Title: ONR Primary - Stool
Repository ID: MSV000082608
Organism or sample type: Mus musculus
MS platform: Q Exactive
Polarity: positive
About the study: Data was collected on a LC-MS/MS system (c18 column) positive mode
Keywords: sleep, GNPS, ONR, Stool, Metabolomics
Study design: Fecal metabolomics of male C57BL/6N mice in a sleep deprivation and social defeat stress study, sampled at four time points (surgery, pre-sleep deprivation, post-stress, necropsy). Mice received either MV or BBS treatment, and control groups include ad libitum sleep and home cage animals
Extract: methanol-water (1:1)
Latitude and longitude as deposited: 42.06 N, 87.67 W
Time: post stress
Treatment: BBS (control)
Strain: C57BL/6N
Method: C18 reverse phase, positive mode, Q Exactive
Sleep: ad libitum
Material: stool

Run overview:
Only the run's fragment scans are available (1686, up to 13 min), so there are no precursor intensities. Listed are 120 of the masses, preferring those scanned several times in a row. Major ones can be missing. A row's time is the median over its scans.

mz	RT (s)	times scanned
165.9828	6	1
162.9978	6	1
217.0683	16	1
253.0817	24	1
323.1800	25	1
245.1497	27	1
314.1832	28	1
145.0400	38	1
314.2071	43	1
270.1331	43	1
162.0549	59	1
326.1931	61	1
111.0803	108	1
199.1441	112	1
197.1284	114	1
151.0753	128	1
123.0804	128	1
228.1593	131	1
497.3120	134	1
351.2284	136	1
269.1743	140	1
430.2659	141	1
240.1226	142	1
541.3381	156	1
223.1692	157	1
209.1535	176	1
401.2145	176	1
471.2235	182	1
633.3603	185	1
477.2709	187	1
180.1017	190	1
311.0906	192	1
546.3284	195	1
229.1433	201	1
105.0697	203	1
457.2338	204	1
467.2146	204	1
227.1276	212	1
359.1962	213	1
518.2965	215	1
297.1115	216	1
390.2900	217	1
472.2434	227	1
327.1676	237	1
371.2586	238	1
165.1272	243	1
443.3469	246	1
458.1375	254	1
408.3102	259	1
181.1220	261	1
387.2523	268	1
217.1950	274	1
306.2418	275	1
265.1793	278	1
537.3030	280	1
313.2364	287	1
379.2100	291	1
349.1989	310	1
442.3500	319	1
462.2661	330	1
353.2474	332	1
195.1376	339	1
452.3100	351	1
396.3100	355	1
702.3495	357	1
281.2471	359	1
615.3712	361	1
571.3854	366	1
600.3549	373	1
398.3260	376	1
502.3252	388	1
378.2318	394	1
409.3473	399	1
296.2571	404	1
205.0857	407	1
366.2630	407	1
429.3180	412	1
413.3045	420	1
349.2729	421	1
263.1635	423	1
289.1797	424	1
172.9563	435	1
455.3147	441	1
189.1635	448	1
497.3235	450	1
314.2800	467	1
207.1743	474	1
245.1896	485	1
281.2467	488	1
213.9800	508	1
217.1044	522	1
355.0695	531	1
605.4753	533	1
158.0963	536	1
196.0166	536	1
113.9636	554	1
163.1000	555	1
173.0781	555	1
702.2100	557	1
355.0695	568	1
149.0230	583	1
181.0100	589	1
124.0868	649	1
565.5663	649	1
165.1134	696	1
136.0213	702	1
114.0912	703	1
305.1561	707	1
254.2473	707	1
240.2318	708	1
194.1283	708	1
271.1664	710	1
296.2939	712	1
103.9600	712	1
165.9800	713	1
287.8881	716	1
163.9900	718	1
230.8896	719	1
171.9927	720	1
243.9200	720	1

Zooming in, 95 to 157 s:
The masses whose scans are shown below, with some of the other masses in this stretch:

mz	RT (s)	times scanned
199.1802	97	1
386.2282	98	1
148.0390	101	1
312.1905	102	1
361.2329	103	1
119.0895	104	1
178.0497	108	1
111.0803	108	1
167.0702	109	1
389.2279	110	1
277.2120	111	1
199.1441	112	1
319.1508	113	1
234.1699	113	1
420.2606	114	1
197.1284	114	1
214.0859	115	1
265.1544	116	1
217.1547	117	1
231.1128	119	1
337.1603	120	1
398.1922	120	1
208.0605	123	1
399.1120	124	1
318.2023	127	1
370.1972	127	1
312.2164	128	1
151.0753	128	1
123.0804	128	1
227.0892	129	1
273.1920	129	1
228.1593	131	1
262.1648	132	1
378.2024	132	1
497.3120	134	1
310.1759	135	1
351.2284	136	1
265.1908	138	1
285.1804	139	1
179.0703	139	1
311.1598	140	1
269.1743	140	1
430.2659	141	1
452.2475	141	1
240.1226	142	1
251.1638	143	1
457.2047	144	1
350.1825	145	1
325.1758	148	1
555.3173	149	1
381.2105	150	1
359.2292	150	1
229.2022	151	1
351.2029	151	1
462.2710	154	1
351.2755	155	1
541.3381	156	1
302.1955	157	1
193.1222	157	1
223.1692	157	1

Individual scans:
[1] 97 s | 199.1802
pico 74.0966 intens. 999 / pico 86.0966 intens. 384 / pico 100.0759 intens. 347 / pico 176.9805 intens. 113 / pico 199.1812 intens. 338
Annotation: Ion C11H23N2O+, likely [M+H]+ of C11H22N2O; structure open.
Candidates for C11H22N2O [M+H]+, with the chance of each: 3-cyclohexyl-1,1-diethylurea, CCN(CC)C(=O)NC1CCCCC1, p=20% | other, p=80%
Peak formulas, by exact mass: 199.1812: C11H23N2O+ precursor | 100.0759: C5H10NO+ | 86.0966: C5H12N+ | 74.0966: C4H12N+

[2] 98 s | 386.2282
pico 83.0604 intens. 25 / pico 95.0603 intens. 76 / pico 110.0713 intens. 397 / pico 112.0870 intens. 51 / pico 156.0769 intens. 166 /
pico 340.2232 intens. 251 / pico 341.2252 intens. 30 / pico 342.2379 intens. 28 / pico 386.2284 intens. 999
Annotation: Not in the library, but it fragments like a known compound (CCCCCC(C)NC(Cc1cnc[nH]1)C(=O)O) offset by +132.0423 = +C5H8O4. 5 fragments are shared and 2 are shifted. That gives C18H31N3O6 ([M+H]+).
Peak formulas, by exact mass: 386.2284: C18H32N3O6+ precursor | 342.2379: C17H32N3O4+ | 340.2232: C17H30N3O4+ | 156.0769: C6H10N3O2+ | 112.0870: C5H10N3+ | 110.0713: C5H8N3+ | 95.0603: C5H7N2+ | 83.0604: C4H7N2+

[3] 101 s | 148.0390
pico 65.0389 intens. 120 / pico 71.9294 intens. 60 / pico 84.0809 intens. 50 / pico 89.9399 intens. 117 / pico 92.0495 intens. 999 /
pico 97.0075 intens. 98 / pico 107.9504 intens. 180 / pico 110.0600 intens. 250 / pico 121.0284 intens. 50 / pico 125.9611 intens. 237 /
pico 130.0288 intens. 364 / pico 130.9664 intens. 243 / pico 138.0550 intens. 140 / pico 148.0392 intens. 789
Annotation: Composition C8H6NO2+; not identified further.
Candidates for C8H7NO3 [M+H-H2O]+, with the chance of each: Formylanthranilic acid, O=CNc1ccccc1C(=O)O, p=24% | Isatinic acid, Nc1ccccc1C(=O)C(=O)O, p=3% | other, p=73%
Peak formulas, by exact mass: 148.0392: C8H6NO2+ precursor | 121.0284: C7H5O2+ | 92.0495: C6H6N+ | 65.0389: C5H5+

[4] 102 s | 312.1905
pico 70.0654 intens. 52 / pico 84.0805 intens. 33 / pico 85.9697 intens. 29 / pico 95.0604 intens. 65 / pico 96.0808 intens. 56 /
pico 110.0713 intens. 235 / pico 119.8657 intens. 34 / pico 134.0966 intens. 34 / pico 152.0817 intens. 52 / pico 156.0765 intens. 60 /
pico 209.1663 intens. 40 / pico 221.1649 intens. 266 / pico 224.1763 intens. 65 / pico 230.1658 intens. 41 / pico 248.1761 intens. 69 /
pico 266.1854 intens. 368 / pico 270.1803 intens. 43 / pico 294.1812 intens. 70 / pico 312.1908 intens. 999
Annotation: Ion C15H26N3O4+, likely [M+H]+ of C15H25N3O4; structure open.
Candidates for C15H25N3O4 [M+H]+, with the chance of each: CCCCCC1OC(O)CC1n1cnc(CC(N)C(=O)O)c1, p=21% | 3-hydroxynonanoyl histidine, CCCCCCC(O)CC(=O)NC(Cc1cnc[nH]1)C(=O)O (in silico), p=4% | other, p=75%
Peak formulas, by exact mass: 312.1908: C15H26N3O4+ precursor | 294.1812: C15H24N3O3+ | 270.1803: C13H24N3O3+ | 266.1854: C14H24N3O2+ | 248.1761: C14H22N3O+ | 230.1658: C14H20N3+ | 224.1763: C12H22N3O+ | 221.1649: C13H21N2O+ | 156.0765: C6H10N3O2+ | 152.0817: C7H10N3O+ | 134.0966: C9H12N+ | 110.0713: C5H8N3+ | 96.0808: C6H10N+ | 95.0604: C5H7N2+ | 84.0805: C5H10N+ | 70.0654: C4H8N+

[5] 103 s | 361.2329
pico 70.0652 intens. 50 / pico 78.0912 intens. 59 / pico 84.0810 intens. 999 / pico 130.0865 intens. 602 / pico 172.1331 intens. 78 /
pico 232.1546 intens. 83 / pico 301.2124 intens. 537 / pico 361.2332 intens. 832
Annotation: Ion C17H33N2O6+, likely [M+H]+ of C17H32N2O6; structure open.
Peak formulas, by exact mass: 361.2332: C17H33N2O6+ precursor | 301.2124: C15H29N2O4+ | 232.1546: C11H22NO4+ | 172.1331: C9H18NO2+ | 130.0865: C6H12NO2+ | 84.0810: C5H10N+ | 70.0652: C4H8N+

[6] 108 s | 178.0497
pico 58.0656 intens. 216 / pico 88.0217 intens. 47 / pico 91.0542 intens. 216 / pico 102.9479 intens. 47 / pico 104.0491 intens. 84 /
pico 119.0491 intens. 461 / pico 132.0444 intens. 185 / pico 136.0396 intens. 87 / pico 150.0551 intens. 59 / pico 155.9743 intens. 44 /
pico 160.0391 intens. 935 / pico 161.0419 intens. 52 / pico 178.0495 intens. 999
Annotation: Composition C9H8NO3+; not identified further.
Peak formulas, by exact mass: 178.0495: C9H8NO3+ precursor | 160.0391: C9H6NO2+ | 150.0551: C8H8NO2+ | 136.0396: C7H6NO2+ | 132.0444: C8H6NO+ | 119.0491: C8H7O+ | 104.0491: C7H6N+ | 91.0542: C7H7+

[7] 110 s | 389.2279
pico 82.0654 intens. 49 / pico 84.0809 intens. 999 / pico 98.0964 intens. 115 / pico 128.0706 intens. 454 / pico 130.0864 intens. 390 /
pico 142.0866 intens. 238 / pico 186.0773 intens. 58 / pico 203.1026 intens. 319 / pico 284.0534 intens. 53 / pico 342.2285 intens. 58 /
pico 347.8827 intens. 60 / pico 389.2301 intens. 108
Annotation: Ion C18H33N2O7+, likely [M+H]+ of C18H32N2O7; structure open.
Peak formulas, by exact mass: 389.2301: C18H33N2O7+ precursor | 203.1026: C8H15N2O4+ | 142.0866: C7H12NO2+ | 130.0864: C6H12NO2+ | 128.0706: C6H10NO2+ | 98.0964: C6H12N+ | 84.0809: C5H10N+ | 82.0654: C5H8N+

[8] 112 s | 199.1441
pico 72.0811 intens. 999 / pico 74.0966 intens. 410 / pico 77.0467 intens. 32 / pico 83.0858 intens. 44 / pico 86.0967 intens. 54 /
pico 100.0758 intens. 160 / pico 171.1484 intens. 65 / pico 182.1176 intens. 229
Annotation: Composition C10H19N2O2+; not identified further.
Peak formulas, by exact mass: 182.1176: C10H16NO2+ | 171.1484: C9H19N2O+ | 100.0758: C5H10NO+ | 86.0967: C5H12N+ | 83.0858: C6H11+ | 74.0966: C4H12N+ | 72.0811: C4H10N+

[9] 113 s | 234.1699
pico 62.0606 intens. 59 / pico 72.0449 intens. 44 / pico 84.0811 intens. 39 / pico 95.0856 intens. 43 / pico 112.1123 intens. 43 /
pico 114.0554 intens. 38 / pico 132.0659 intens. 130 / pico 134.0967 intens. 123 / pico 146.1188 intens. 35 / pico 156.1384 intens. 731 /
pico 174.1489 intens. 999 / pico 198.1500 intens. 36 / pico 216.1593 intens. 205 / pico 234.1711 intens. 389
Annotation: Ion C11H24NO4+, likely [M+H]+ of C11H23NO4; structure open.
Candidates for C11H23NO4 [M+H]+, with the chance of each: CCCCCC(O)C(CC(=O)O)NCCO (in silico), p=10% | other, p=90%
Peak formulas, by exact mass: 234.1711: C11H24NO4+ precursor | 216.1593: C11H22NO3+ | 174.1489: C9H20NO2+ | 156.1384: C9H18NO+ | 134.0967: C9H12N+ | 132.0659: C5H10NO3+ | 112.1123: C7H14N+ | 95.0856: C7H11+ | 72.0449: C3H6NO+ | 62.0606: C2H8NO+

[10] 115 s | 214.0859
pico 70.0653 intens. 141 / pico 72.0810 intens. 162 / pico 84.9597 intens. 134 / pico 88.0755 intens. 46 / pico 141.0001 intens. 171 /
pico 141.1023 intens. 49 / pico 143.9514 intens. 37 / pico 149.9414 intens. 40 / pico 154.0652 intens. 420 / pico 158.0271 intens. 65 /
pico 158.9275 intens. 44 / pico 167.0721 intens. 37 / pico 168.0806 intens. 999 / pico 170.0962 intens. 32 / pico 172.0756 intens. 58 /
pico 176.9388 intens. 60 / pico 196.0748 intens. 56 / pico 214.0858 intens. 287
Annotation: Ion C13H12NO2+, likely [M+H]+ of C13H11NO2; structure open.
Peak formulas, by exact mass: 214.0858: C13H12NO2+ precursor | 196.0748: C13H10NO+ | 172.0756: C11H10NO+ | 168.0806: C12H10N+ | 154.0652: C11H8N+

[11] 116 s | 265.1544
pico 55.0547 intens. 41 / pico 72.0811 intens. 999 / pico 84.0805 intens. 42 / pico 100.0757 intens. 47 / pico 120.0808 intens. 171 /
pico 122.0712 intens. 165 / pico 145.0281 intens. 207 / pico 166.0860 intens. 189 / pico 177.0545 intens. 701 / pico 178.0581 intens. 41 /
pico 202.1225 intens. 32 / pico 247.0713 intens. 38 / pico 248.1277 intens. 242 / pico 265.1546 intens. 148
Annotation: Composition C14H21N2O3+; not identified further. Likely class: Cinnamic acids and derivatives.
Peak formulas, by exact mass: 265.1546: C14H21N2O3+ precursor | 248.1277: C14H18NO3+ | 177.0545: C10H9O3+ | 166.0860: C9H12NO2+ | 145.0281: C9H5O2+ | 120.0808: C8H10N+ | 100.0757: C5H10NO+ | 84.0805: C5H10N+ | 72.0811: C4H10N+ | 55.0547: C4H7+

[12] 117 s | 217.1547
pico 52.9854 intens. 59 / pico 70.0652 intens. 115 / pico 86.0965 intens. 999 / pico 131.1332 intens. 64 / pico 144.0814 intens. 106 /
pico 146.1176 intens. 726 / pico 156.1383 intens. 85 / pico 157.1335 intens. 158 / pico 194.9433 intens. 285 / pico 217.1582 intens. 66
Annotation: Ion C10H21N2O3+, likely [M+H]+ of C10H20N2O3; structure open. Likely class: Carboxylic acids and derivatives.
Peak formulas, by exact mass: 157.1335: C8H17N2O+ | 156.1383: C9H18NO+ | 146.1176: C7H16NO2+ | 86.0965: C5H12N+ | 70.0652: C4H8N+

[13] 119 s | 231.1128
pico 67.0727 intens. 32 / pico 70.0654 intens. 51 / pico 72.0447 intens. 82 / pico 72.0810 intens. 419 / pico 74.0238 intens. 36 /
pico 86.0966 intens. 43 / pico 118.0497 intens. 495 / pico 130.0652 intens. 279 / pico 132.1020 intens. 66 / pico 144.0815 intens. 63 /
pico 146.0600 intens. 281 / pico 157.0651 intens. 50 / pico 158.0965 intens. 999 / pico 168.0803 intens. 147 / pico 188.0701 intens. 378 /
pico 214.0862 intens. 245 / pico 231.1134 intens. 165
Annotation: Tentatively Tetrahydroharman-3-carboxylic acid, CC1NC(C(=O)O)Cc2c1[nH]c1ccccc21 (C13H14N2O2, [M+H]+).
Candidates for C13H14N2O2 [M+H]+, with the chance of each: Tetrahydroharman-3-carboxylic acid, CC1NC(C(=O)O)Cc2c1[nH]c1ccccc21, p=53% | other, p=47%
Peak formulas, by exact mass: 231.1134: C13H15N2O2+ precursor | 214.0862: C13H12NO2+ | 188.0701: C11H10NO2+ | 168.0803: C12H10N+ | 158.0965: C11H12N+ | 157.0651: C11H9O+ | 146.0600: C9H8NO+ | 144.0815: C10H10N+ | 130.0652: C9H8N+ | 72.0810: C4H10N+ | 72.0447: C3H6NO+ | 70.0654: C4H8N+

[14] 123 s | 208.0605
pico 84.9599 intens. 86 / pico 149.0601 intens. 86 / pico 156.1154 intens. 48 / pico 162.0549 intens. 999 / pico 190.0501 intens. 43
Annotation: Ion C10H10NO4+, likely [M+H]+ of C10H9NO4; structure open.
Peak formulas, by exact mass: 190.0501: C10H8NO3+ | 162.0549: C9H8NO2+ | 149.0601: C9H9O2+

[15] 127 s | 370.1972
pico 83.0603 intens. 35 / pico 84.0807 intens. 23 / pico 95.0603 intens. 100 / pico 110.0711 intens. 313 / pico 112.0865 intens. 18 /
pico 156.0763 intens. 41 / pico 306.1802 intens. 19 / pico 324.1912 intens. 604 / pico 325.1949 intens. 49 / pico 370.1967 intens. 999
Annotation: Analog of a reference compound (O=C(O)C(Cc1cnc[nH]1)NC1CCCC1); mass difference +146.0579, +C6H10O4. (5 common, 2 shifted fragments) Formula C17H27N3O6, [M+H]+. The scaffold is a hypothesis.
Peak formulas, by exact mass: 370.1967: C17H28N3O6+ precursor | 324.1912: C16H26N3O4+ | 156.0763: C6H10N3O2+ | 112.0865: C5H10N3+ | 110.0711: C5H8N3+ | 95.0603: C5H7N2+ | 83.0603: C4H7N2+

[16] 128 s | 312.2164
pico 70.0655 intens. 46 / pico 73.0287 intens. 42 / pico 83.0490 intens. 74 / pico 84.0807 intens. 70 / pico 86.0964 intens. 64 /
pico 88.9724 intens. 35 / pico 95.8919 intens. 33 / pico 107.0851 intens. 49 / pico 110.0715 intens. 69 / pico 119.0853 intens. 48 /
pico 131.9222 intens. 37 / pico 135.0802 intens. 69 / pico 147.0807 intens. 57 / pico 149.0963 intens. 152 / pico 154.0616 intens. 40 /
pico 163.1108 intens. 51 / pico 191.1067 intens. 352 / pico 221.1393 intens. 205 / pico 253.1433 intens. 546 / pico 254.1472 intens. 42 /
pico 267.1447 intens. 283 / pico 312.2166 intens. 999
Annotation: Ion C17H30NO4+, likely [M]+ of C17H30NO4; structure open.
Candidates for C17H30NO4 [M]+, with the chance of each: C[N+](C)(C)CCOC(=O)CC1CCC(=O)C1CC=CCCO (in silico), p=11% | other, p=89%
Peak formulas, by exact mass: 312.2166: C17H30NO4+ precursor | 253.1433: C14H21O4+ | 163.1108: C11H15O+ | 149.0963: C10H13O+ | 147.0807: C10H11O+ | 135.0802: C9H11O+ | 119.0853: C9H11+ | 107.0851: C8H11+ | 86.0964: C5H12N+ | 84.0807: C5H10N+ | 83.0490: C5H7O+ | 73.0287: C3H5O2+ | 70.0655: C4H8N+

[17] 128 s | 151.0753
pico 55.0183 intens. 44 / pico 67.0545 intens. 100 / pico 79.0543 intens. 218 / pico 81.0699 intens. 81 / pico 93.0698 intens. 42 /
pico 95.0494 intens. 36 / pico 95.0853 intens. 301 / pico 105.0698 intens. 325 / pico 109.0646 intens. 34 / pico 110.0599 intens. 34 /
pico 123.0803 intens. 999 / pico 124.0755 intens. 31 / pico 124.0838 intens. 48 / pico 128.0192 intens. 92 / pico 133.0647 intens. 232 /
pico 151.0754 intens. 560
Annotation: Composition C9H11O2+; not identified further.
Candidates for C9H12O3 [M+H-H2O]+, with the chance of each: 4-(cyclopenten-1-yl)-4-oxobutanoic acid, O=C(O)CCC(=O)C1=CCCC1, p=12% | 3-(4-oxocyclohex-2-en-1-yl)propanoic acid, O=C(O)CCC1C=CC(=O)CC1, p=8% | other, p=80%
Peak formulas, by exact mass: 151.0754: C9H11O2+ precursor | 133.0647: C9H9O+ | 123.0803: C8H11O+ | 105.0698: C8H9+ | 95.0853: C7H11+ | 93.0698: C7H9+ | 81.0699: C6H9+ | 79.0543: C6H7+ | 67.0545: C5H7+ | 55.0183: C3H3O+

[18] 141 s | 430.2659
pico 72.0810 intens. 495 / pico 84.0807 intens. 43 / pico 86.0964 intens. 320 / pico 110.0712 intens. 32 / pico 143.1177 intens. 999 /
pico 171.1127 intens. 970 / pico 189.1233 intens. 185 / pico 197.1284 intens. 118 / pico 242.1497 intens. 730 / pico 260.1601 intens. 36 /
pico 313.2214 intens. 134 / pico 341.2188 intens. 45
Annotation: Ion C19H36N5O6+, likely [M+H]+ of C19H35N5O6; structure open.
Peak formulas, by exact mass: 341.2188: C16H29N4O4+ | 242.1497: C11H20N3O3+ | 197.1284: C10H17N2O2+ | 189.1233: C8H17N2O3+ | 171.1127: C8H15N2O2+ | 143.1177: C7H15N2O+ | 86.0964: C5H12N+ | 84.0807: C5H10N+ | 72.0810: C4H10N+

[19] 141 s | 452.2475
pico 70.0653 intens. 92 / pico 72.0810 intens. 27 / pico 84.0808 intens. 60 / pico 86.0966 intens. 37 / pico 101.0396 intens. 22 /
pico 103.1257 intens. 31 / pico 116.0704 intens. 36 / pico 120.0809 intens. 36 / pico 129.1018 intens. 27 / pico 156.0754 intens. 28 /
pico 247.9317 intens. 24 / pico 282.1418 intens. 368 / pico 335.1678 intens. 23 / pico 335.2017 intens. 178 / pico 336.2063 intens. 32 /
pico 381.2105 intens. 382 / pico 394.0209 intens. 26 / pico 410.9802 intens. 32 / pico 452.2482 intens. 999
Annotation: Appears at about the same time as scan 18, and together they fit one molecule, C19H35N5O6, as [M+H]+ there and [M+Na]+ here. So this ion is probably C19H35N5NaO6+.
Peak formulas, by exact mass: 452.2482: C19H35N5NaO6+ precursor | 381.2105: C16H30N4NaO5+ | 335.1678: C14H24N4NaO4+ | 129.1018: C6H13N2O+ | 120.0809: C8H10N+ | 116.0704: C5H10NO2+ | 86.0966: C5H12N+ | 84.0808: C5H10N+ | 72.0810: C4H10N+ | 70.0653: C4H8N+

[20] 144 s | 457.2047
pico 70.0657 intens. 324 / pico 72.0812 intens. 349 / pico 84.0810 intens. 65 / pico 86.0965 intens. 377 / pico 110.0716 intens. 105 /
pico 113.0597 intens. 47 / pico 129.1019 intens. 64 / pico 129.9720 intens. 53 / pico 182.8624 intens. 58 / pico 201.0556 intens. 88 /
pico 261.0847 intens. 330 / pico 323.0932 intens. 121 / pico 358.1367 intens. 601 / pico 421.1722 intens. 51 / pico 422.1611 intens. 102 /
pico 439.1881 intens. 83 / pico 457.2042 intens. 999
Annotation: Ion C21H30N4NaO6+, likely [M+Na]+ of C21H30N4O6; structure open.
Peak formulas, by exact mass: 457.2042: C21H30N4NaO6+ precursor | 358.1367: C16H21N3NaO5+ | 261.0847: C11H14N2NaO4+ | 129.1019: C6H13N2O+ | 113.0597: C6H9O2+ | 110.0716: C5H8N3+ | 86.0965: C5H12N+ | 84.0810: C5H10N+ | 72.0812: C4H10N+ | 70.0657: C4H8N+

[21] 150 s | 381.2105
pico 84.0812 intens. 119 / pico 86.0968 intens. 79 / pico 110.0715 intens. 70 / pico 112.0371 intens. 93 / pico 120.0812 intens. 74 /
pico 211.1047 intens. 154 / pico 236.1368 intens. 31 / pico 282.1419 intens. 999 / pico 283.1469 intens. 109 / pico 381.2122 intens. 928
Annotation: Ion C16H30N4NaO5+, likely [M+Na]+ of C16H30N4O5; structure open.
Peak formulas, by exact mass: 381.2122: C16H30N4NaO5+ precursor | 282.1419: C11H21N3NaO4+ | 211.1047: C8H16N2NaO3+ | 120.0812: C8H10N+ | 112.0371: C3H7NNaO2+ | 110.0715: C5H8N3+ | 86.0968: C5H12N+ | 84.0812: C5H10N+

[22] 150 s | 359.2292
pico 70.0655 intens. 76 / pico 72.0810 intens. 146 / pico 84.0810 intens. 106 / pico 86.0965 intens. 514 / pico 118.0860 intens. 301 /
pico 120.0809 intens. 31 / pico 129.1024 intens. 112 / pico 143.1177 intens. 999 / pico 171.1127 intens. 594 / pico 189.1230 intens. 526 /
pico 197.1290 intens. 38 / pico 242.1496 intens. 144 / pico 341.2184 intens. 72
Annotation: Comes out with scan 21, and the two masses fit one molecule, C16H30N4O5, as [M+Na]+ there and [M+H]+ here. So this ion is probably C16H31N4O5+.
Peak formulas, by exact mass: 341.2184: C16H29N4O4+ | 242.1496: C11H20N3O3+ | 189.1230: C8H17N2O3+ | 171.1127: C8H15N2O2+ | 143.1177: C7H15N2O+ | 129.1024: C6H13N2O+ | 118.0860: C5H12NO2+ | 86.0965: C5H12N+ | 84.0810: C5H10N+ | 72.0810: C4H10N+ | 70.0655: C4H8N+

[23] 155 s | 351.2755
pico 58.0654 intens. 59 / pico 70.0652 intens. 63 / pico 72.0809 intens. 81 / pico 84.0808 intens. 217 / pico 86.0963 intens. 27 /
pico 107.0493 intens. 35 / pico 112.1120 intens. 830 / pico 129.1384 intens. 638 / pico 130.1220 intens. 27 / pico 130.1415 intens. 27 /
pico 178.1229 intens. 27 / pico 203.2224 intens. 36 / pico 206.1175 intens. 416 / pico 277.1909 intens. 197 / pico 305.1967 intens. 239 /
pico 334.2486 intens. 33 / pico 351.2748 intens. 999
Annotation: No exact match. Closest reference: FA 8:2;O amide of spermine ([M+H-H2O]+ 323.2805), shifted by +27.9949 (+CO). 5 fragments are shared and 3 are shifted. Ion formula C19H35N4O2+. Treat the relationship as a lead only.
Peak formulas, by exact mass: 351.2748: C19H35N4O2+ precursor | 277.1909: C16H25N2O2+ | 206.1175: C12H16NO2+ | 178.1229: C11H16NO+ | 129.1384: C7H17N2+ | 112.1120: C7H14N+ | 84.0808: C5H10N+ | 72.0809: C4H10N+ | 58.0654: C3H8N+

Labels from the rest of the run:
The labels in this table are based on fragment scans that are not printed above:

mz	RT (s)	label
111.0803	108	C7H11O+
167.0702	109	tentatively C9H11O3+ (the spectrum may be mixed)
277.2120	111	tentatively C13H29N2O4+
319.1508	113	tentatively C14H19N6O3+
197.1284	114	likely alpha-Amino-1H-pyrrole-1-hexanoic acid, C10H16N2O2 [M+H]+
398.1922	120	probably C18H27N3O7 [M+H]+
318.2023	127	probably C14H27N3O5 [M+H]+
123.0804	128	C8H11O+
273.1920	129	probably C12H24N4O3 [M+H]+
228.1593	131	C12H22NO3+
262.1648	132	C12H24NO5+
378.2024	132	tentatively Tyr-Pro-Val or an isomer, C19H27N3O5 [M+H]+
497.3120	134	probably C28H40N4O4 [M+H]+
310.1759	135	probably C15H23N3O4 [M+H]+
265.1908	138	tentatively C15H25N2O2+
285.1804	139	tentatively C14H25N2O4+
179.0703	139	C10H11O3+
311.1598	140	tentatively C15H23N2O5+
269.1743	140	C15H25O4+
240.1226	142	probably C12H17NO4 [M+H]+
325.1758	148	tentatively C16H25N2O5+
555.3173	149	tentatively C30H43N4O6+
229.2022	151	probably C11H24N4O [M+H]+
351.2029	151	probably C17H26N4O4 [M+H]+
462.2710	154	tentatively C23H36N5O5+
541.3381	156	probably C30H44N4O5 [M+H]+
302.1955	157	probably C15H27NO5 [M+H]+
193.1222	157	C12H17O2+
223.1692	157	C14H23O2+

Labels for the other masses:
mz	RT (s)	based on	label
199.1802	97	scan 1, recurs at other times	probably C11H22N2O [M+H]+ (perhaps background, or a peak's tail)
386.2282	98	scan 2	probably C18H31N3O6 [M+H]+
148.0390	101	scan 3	C8H6NO2+
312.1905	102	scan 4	probably C15H25N3O4 [M+H]+
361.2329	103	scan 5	probably C17H32N2O6 [M+H]+
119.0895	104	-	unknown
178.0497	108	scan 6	C9H8NO3+
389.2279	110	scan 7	probably C18H32N2O7 [M+H]+
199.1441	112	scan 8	C10H19N2O2+
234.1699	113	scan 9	probably C11H23NO4 [M+H]+
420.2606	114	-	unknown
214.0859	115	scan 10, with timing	probably [M+H-NH3]+ of the molecule that gives 231.1128 (tentatively Tetrahydroharman-3-carboxylic acid)
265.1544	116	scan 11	C14H21N2O3+
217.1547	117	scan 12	probably C10H20N2O3 [M+H]+
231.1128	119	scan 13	tentatively Tetrahydroharman-3-carboxylic acid, C13H14N2O2 [M+H]+
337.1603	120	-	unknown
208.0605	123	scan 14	probably C10H9NO4 [M+H]+
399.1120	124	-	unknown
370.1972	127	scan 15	probably C17H27N3O6 [M+H]+
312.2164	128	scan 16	probably C17H30NO4 [M]+
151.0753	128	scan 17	C9H11O2+
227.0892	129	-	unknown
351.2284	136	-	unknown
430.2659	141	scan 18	probably C19H35N5O6 [M+H]+
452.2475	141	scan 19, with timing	probably [M+Na]+ of the molecule that gives 430.2659 (C19H35N5O6)
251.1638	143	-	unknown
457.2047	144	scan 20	probably C21H30N4O6 [M+Na]+
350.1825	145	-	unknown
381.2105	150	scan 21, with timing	probably [M+Na]+ of the molecule that gives 359.2292 (C16H30N4O5)
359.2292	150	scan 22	probably C16H30N4O5 [M+H]+
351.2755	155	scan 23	C19H35N4O2+

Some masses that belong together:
- At 119 s, 2 masses probably come from one molecule, tentatively Tetrahydroharman-3-carboxylic acid (C13H14N2O2): 231.1128 [M+H]+ and 214.0859 [M+H-NH3]+.
- At 141 s, 2 masses probably come from one molecule, C19H35N5O6: 430.2659 [M+H]+ and 452.2475 [M+Na]+.
- At 150 s, 2 masses probably come from one molecule, C16H30N4O5: 359.2292 [M+H]+ and 381.2105 [M+Na]+.